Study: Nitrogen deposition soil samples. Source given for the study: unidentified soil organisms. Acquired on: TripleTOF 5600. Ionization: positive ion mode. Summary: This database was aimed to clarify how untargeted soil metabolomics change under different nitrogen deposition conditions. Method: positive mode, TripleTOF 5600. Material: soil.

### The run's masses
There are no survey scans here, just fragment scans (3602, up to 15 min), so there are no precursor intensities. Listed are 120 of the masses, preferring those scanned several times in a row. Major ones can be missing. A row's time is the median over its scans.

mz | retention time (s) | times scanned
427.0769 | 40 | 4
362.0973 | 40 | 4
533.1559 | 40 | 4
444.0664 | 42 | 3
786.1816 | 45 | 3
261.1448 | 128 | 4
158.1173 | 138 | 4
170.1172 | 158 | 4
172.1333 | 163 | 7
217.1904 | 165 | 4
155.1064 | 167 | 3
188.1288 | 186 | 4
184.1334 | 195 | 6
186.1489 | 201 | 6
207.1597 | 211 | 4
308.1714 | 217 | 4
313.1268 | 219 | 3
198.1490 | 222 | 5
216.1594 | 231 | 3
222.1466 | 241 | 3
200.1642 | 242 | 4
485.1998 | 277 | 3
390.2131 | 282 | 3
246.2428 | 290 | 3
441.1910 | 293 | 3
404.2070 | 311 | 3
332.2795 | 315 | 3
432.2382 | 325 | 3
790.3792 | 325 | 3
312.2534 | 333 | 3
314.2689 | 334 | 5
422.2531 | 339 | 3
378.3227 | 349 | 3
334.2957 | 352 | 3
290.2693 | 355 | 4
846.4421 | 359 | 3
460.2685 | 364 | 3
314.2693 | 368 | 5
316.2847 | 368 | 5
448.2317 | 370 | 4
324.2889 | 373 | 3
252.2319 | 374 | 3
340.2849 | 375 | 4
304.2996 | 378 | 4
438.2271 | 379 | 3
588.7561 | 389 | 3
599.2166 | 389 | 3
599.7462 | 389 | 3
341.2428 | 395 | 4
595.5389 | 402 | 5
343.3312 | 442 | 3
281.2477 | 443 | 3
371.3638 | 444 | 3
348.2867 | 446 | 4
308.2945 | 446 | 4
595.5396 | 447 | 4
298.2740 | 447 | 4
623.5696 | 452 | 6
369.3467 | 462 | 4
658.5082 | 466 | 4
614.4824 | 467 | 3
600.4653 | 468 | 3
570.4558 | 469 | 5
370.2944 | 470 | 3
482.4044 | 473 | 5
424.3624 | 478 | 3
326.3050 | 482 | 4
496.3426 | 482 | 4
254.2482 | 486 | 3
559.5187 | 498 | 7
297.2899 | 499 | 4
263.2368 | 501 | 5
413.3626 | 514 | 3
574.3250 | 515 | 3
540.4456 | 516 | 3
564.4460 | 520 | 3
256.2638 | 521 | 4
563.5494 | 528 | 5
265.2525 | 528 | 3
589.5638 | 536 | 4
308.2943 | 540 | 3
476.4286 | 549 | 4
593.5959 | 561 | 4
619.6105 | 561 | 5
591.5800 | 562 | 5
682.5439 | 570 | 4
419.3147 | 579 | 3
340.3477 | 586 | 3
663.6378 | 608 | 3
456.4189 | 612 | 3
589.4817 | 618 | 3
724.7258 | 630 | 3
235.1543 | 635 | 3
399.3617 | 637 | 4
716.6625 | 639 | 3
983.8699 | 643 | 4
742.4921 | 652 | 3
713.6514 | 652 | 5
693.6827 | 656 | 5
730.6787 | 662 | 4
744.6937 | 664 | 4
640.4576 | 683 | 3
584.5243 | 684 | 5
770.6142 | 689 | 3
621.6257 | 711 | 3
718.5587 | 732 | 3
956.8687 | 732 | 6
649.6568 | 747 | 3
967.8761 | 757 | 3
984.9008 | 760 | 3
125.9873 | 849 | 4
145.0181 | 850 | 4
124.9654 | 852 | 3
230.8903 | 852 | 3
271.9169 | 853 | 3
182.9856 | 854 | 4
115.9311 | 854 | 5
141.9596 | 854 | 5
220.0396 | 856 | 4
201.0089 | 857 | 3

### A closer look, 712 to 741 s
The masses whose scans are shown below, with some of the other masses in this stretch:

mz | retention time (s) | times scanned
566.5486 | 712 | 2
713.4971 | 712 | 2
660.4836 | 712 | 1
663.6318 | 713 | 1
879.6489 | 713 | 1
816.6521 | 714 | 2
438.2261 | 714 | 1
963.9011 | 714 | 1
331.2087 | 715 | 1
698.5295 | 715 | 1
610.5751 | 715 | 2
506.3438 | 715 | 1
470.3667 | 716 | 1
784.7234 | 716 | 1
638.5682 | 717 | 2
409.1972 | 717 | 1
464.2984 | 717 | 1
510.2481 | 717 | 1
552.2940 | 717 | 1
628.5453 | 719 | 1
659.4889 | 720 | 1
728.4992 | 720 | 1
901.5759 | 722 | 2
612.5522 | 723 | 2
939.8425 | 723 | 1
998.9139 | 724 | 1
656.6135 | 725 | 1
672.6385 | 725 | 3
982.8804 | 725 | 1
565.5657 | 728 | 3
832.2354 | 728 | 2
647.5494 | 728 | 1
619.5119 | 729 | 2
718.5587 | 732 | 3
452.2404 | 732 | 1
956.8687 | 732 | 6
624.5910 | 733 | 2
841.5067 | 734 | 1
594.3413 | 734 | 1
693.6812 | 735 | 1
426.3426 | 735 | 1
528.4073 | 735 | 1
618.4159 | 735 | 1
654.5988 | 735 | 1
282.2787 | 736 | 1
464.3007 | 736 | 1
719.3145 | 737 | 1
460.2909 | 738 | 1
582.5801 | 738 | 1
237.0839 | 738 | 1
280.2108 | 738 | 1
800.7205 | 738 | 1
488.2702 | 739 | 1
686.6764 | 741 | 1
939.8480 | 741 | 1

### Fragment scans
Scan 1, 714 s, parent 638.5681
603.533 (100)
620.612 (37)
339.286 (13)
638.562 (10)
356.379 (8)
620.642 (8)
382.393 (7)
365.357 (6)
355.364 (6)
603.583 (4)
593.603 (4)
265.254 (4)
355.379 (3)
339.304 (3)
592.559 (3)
Ion formula probably C39H76NO5+. This scan alone may not settle the call. (p = 0.70).
Peak formulas, by exact mass: 339.286 C21H39O3+ | 603.533 C39H71O4+ (H2O + NH3 lost)

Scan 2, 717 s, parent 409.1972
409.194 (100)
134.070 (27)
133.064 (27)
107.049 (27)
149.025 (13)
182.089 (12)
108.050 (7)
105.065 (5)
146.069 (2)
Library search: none. Formula candidates: C20H29N2O7+ 0.24. By mass alone: 105.065 C3H9N2O2+.

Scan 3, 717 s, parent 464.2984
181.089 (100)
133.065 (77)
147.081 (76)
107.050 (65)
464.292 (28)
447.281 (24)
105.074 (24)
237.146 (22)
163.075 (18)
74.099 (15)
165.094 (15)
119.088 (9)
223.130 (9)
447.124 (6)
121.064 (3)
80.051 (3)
Composition C26H42NO6+; not identified further. (p = 0.95).
Peak formulas, by exact mass: 107.050 C7H7O+ | 133.065 C9H9O+ | 147.081 C10H11O+ | 163.075 C10H11O2+

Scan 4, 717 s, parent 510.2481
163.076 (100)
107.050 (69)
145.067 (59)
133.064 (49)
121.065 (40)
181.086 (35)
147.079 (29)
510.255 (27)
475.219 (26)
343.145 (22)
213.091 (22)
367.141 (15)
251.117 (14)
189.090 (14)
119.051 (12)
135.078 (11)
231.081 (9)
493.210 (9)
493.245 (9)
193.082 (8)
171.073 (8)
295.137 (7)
Ion formula probably C29H36NO7+. (p = 0.51).
Peak formulas, by exact mass: 107.050 C7H7O+ | 121.065 C8H9O+ | 133.064 C9H9O+ | 163.076 C10H11O2+ | 181.086 C10H13O3+ | 189.090 C12H13O2+ | 213.091 C14H13O2+ | 231.081 C17H11O+ | 510.255 C29H36NO7+ (precursor)

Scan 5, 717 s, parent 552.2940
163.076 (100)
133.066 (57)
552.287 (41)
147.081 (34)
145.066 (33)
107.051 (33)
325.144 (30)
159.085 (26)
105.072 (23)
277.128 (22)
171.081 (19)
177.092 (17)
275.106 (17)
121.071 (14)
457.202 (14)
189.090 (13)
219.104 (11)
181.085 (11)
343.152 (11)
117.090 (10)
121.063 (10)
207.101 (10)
Ion formula probably C32H42NO7+. This scan alone may not settle the call. (p = 0.76).
Peak formulas, by exact mass: 117.090 C6H13O2+ | 133.066 C9H9O+ | 145.066 C10H9O+ | 147.081 C10H11O+ | 163.076 C10H11O2+ | 171.081 C12H11O+ | 177.092 C11H13O2+ | 181.085 C10H13O3+ | 189.090 C12H13O2+ | 207.101 C12H15O3+ | 275.106 C19H15O2+ | 277.128 C12H21O7+ | 325.144 C20H21O4+ | 343.152 C20H23O5+ | 457.202 C29H29O5+

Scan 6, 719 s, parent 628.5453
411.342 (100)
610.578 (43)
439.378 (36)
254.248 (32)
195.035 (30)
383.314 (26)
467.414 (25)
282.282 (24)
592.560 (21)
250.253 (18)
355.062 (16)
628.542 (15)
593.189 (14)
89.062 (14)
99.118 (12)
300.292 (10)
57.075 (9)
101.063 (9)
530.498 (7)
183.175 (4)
Ion formula probably C37H74NO6+.

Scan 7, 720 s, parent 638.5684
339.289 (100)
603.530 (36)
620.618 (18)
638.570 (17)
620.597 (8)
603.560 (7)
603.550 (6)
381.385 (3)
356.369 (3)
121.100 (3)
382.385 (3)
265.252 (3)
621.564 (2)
The fragments point to diacylglycerol: DG 18:1_18:1, C39H72O5, [M+NH4]+.
Peak formulas, by exact mass: 339.289 C21H39O3+ | 603.530 C39H71O4+ (H2O + NH3 lost) | 638.570 C39H76NO5+ (precursor)

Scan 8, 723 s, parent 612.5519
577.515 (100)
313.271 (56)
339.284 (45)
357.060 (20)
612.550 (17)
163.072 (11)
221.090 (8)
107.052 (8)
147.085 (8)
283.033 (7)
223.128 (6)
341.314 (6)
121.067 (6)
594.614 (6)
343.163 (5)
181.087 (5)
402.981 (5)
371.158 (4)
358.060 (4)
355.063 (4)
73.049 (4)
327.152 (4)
Likely formula C37H70O5 ([M+NH4]+, ion C37H74NO5+).

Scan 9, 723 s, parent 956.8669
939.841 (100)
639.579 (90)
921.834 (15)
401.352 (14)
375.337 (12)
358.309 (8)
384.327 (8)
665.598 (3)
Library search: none. Formula: undetermined. Mass differences fit NH3 to 939.841, H2O + NH3 to 921.834.

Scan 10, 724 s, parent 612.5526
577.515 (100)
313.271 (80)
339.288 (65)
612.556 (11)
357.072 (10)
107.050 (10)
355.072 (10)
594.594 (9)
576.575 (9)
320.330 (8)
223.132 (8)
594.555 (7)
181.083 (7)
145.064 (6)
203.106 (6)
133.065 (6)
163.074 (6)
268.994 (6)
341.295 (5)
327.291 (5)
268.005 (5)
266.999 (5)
The fragments point to diacylglycerol: DG 16:0_18:1, C37H70O5, [M+NH4]+. Double-bond positions are not determined.
Peak formulas, by exact mass: 107.050 C7H7O+ | 133.065 C9H9O+ | 145.064 C10H9O+ | 163.074 C10H11O2+ | 203.106 C13H15O2+ | 223.132 C13H19O3+ | 320.330 C22H42N+ | 327.291 C20H39O3+ | 339.288 C21H39O3+ | 577.515 C37H69O4+ (H2O + NH3 lost) | 612.556 C37H74NO5+ (precursor)

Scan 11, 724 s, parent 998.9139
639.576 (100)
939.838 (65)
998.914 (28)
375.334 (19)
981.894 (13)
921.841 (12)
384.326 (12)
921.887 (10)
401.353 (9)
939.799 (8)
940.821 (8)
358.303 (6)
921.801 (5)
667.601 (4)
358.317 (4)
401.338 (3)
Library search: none. Formula: undetermined. Mass differences fit NH3 to 981.894, C3H9N to 939.838.

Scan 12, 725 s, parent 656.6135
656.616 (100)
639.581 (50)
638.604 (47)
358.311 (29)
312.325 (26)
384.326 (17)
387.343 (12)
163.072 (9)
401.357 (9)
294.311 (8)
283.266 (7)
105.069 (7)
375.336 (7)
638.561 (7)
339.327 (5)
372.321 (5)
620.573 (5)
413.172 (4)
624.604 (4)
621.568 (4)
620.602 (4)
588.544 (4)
Ion formula probably C40H82NO5+. This scan alone may not settle the call. (p = 0.72).
Peak formulas, by exact mass: 105.069 C8H9+ | 283.266 C18H35O2+ | 312.325 C20H42NO+ | 339.327 C22H43O2+ | 358.311 C24H40NO+ | 387.343 C23H47O4+ | 620.602 C40H78NO3+ (2 H2O lost) | 638.604 C40H80NO4+ (H2O lost) | 656.616 C40H82NO5+ (precursor)

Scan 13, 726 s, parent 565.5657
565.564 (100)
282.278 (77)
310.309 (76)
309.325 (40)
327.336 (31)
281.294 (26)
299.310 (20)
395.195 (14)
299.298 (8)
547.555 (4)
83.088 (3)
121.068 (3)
[M+H]+ of C36H72N2O2; probably N-[2-(hexadecanoylamino)ethyl]octadecanamide, CCCCCCCCCCCCCCCCCC(=O)NCCNC(=O)CCCCCCCCCCCCCCC or a near isomer. (p = 0.73). Likely class: Fatty Acyls.
Peak formulas, by exact mass: 281.294 C18H37N2+ | 282.278 C18H36NO+ | 299.298 C19H39O2+ | 309.325 C20H41N2+ | 310.309 C20H40NO+ | 327.336 C20H43N2O+ | 547.555 C36H71N2O+ (H2O lost) | 565.564 C36H73N2O2+ (precursor)

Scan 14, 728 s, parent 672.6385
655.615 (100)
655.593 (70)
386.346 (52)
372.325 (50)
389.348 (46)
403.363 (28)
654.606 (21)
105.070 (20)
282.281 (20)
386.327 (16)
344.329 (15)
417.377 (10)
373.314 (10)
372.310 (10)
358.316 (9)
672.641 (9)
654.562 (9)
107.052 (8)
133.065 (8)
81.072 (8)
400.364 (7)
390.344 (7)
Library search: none. Formula: undetermined. Mass differences fit NH3 to 655.615. By mass alone: 81.072 C6H9+.

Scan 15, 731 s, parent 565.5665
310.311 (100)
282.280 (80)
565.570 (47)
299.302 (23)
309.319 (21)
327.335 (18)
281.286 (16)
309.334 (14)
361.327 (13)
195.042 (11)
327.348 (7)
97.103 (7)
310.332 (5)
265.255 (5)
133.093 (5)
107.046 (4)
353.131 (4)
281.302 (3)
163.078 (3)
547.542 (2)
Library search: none. Formula candidates: C36H73N2O2+ 0.34.

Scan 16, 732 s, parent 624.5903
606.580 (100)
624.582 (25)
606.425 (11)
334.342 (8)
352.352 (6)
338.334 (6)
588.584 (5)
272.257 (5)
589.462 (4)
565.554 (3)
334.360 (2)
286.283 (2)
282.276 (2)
Ion formula probably C39H78NO4+. This scan alone may not settle the call. (p = 0.80).
Peak formulas, by exact mass: 272.257 C16H34NO2+ | 606.580 C39H76NO3+ (H2O lost)

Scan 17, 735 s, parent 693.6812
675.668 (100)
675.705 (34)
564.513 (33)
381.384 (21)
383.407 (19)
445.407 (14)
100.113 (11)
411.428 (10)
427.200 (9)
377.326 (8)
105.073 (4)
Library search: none. Formula: undetermined. Mass differences fit H2O to 675.668. By mass alone: 100.113 C6H14N+.

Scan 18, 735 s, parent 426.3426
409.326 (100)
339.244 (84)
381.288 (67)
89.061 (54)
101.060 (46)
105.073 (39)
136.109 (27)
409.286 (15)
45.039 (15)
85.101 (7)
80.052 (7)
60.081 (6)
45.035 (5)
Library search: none. Formula: undetermined. Mass differences fit C2H7N to 381.288. By mass alone: 89.061 C4H9O2+, 85.101 C6H13+, 60.081 C3H10N+, 45.035 C2H5O+. Commonly read as 89.061 (polyethylene glycol unit), though other structures fit.

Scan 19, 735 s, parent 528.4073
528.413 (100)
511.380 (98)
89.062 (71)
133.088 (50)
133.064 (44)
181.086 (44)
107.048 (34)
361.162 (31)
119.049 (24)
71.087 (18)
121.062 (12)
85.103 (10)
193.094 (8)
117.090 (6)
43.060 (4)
Composition C26H58NO9+; not identified further. (p = 0.99). Likely class: Organooxygen compounds.
Peak formulas, by exact mass: 71.087 C5H11+ | 107.048 C7H7O+ | 117.090 C6H13O2+ | 119.049 C8H7O+ | 133.064 C9H9O+ | 181.086 C10H13O3+ | 511.380 C26H55O9+ (NH3 lost) | 528.413 C26H58NO9+ (precursor)

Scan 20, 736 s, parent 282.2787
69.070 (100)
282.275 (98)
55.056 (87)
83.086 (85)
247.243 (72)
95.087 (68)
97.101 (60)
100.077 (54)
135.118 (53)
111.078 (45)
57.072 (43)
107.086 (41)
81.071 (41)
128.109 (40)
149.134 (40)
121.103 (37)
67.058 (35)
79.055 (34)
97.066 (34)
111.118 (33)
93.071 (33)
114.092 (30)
Tentatively the lipid FA 18:1 amide (C18H35NO, [M+H]+). (p = 0.54).
Peak formulas, by exact mass: 55.056 C4H7+ | 69.070 C5H9+ | 79.055 C6H7+ | 81.071 C6H9+ | 83.086 C6H11+ (C12H25NO lost) | 93.071 C7H9+ | 95.087 C7H11+ (C11H25NO lost) | 97.066 C6H9O+ (C12H27N lost) | 97.101 C7H13+ (C11H23NO lost) | 100.077 C5H10NO+ (C13H26 lost) | 107.086 C8H11+ | 111.118 C8H15+ (C10H21NO lost) | 114.092 C6H12NO+ (C12H24 lost) | 135.118 C10H15+ | 149.134 C11H17+ | 247.243 C18H31+ (H2O + NH3 lost)

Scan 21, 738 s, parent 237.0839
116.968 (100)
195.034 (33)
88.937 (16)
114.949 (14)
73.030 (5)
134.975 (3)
Likely inorganic or metal-containing ion. (p = 0.93)

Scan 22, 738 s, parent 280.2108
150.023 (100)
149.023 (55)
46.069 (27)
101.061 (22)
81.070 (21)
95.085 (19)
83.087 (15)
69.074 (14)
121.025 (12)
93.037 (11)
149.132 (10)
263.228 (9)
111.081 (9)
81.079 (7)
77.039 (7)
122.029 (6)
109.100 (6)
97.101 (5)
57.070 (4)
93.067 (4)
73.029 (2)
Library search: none. Formula: undetermined. By mass alone: 97.101 C7H13+, 83.087 C6H11+, 81.070 C6H9+, 77.039 C6H5+.

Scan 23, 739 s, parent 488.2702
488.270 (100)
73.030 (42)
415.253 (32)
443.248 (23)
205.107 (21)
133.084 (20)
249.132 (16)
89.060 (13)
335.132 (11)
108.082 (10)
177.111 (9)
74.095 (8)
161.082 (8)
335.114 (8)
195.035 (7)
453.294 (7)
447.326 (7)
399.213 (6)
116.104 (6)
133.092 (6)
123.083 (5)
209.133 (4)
Ion formula probably C20H42NO12+. (p = 0.58).
Peak formulas, by exact mass: 89.060 C4H9O2+ | 161.082 C7H13O4+ | 177.111 C8H17O4+ | 205.107 C9H17O5+ | 209.133 C16H17+ | 249.132 C11H21O6+ | 415.253 C18H39O10+ (C2H3NO2 lost) | 443.248 C19H39O11+ (CH3NO lost) | 488.270 C20H42NO12+ (precursor)

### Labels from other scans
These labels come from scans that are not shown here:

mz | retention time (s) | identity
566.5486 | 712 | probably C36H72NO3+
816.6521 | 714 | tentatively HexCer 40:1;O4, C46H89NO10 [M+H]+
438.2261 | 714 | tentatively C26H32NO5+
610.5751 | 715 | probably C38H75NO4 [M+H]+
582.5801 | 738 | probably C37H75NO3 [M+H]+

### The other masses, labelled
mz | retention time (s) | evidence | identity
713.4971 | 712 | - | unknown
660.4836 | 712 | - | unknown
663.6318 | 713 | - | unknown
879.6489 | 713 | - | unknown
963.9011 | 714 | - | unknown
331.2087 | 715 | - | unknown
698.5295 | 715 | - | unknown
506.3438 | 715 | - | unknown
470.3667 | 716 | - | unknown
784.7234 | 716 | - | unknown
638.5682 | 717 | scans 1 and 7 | DG 18:1_18:1, C39H72O5 [M+NH4]+
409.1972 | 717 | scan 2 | unknown
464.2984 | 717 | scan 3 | C26H42NO6+
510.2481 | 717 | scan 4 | tentatively C29H36NO7+
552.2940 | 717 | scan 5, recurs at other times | tentatively C32H42NO7+ (perhaps background, or a peak's tail)
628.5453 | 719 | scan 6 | tentatively C37H74NO6+
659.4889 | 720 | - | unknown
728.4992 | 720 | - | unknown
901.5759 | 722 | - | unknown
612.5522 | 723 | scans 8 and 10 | DG 16:0_18:1, C37H70O5 [M+NH4]+
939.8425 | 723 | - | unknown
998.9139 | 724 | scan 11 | unknown
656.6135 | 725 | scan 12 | tentatively C40H82NO5+
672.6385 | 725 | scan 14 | unknown
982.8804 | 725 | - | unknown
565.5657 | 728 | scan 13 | likely N-[2-(hexadecanoylamino)ethyl]octadecanamide or an isomer, C36H72N2O2 [M+H]+, usually a lab contaminant
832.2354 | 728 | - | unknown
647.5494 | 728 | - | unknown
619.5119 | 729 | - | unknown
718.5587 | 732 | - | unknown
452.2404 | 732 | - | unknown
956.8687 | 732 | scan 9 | unknown
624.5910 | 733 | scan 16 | tentatively C39H78NO4+
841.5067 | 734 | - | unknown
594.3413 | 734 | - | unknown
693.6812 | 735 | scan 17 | unknown
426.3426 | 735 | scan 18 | unknown
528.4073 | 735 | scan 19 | C26H58NO9+
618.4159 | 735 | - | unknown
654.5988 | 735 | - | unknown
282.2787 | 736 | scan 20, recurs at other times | tentatively FA 18:1 amide, C18H35NO [M+H]+, usually a lab contaminant (perhaps background, or a peak's tail)
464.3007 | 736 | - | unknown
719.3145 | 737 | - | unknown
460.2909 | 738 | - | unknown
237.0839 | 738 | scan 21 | probably an inorganic or metal-containing ion
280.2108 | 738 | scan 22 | unknown
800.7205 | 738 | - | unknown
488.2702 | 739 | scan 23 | tentatively C20H42NO12+
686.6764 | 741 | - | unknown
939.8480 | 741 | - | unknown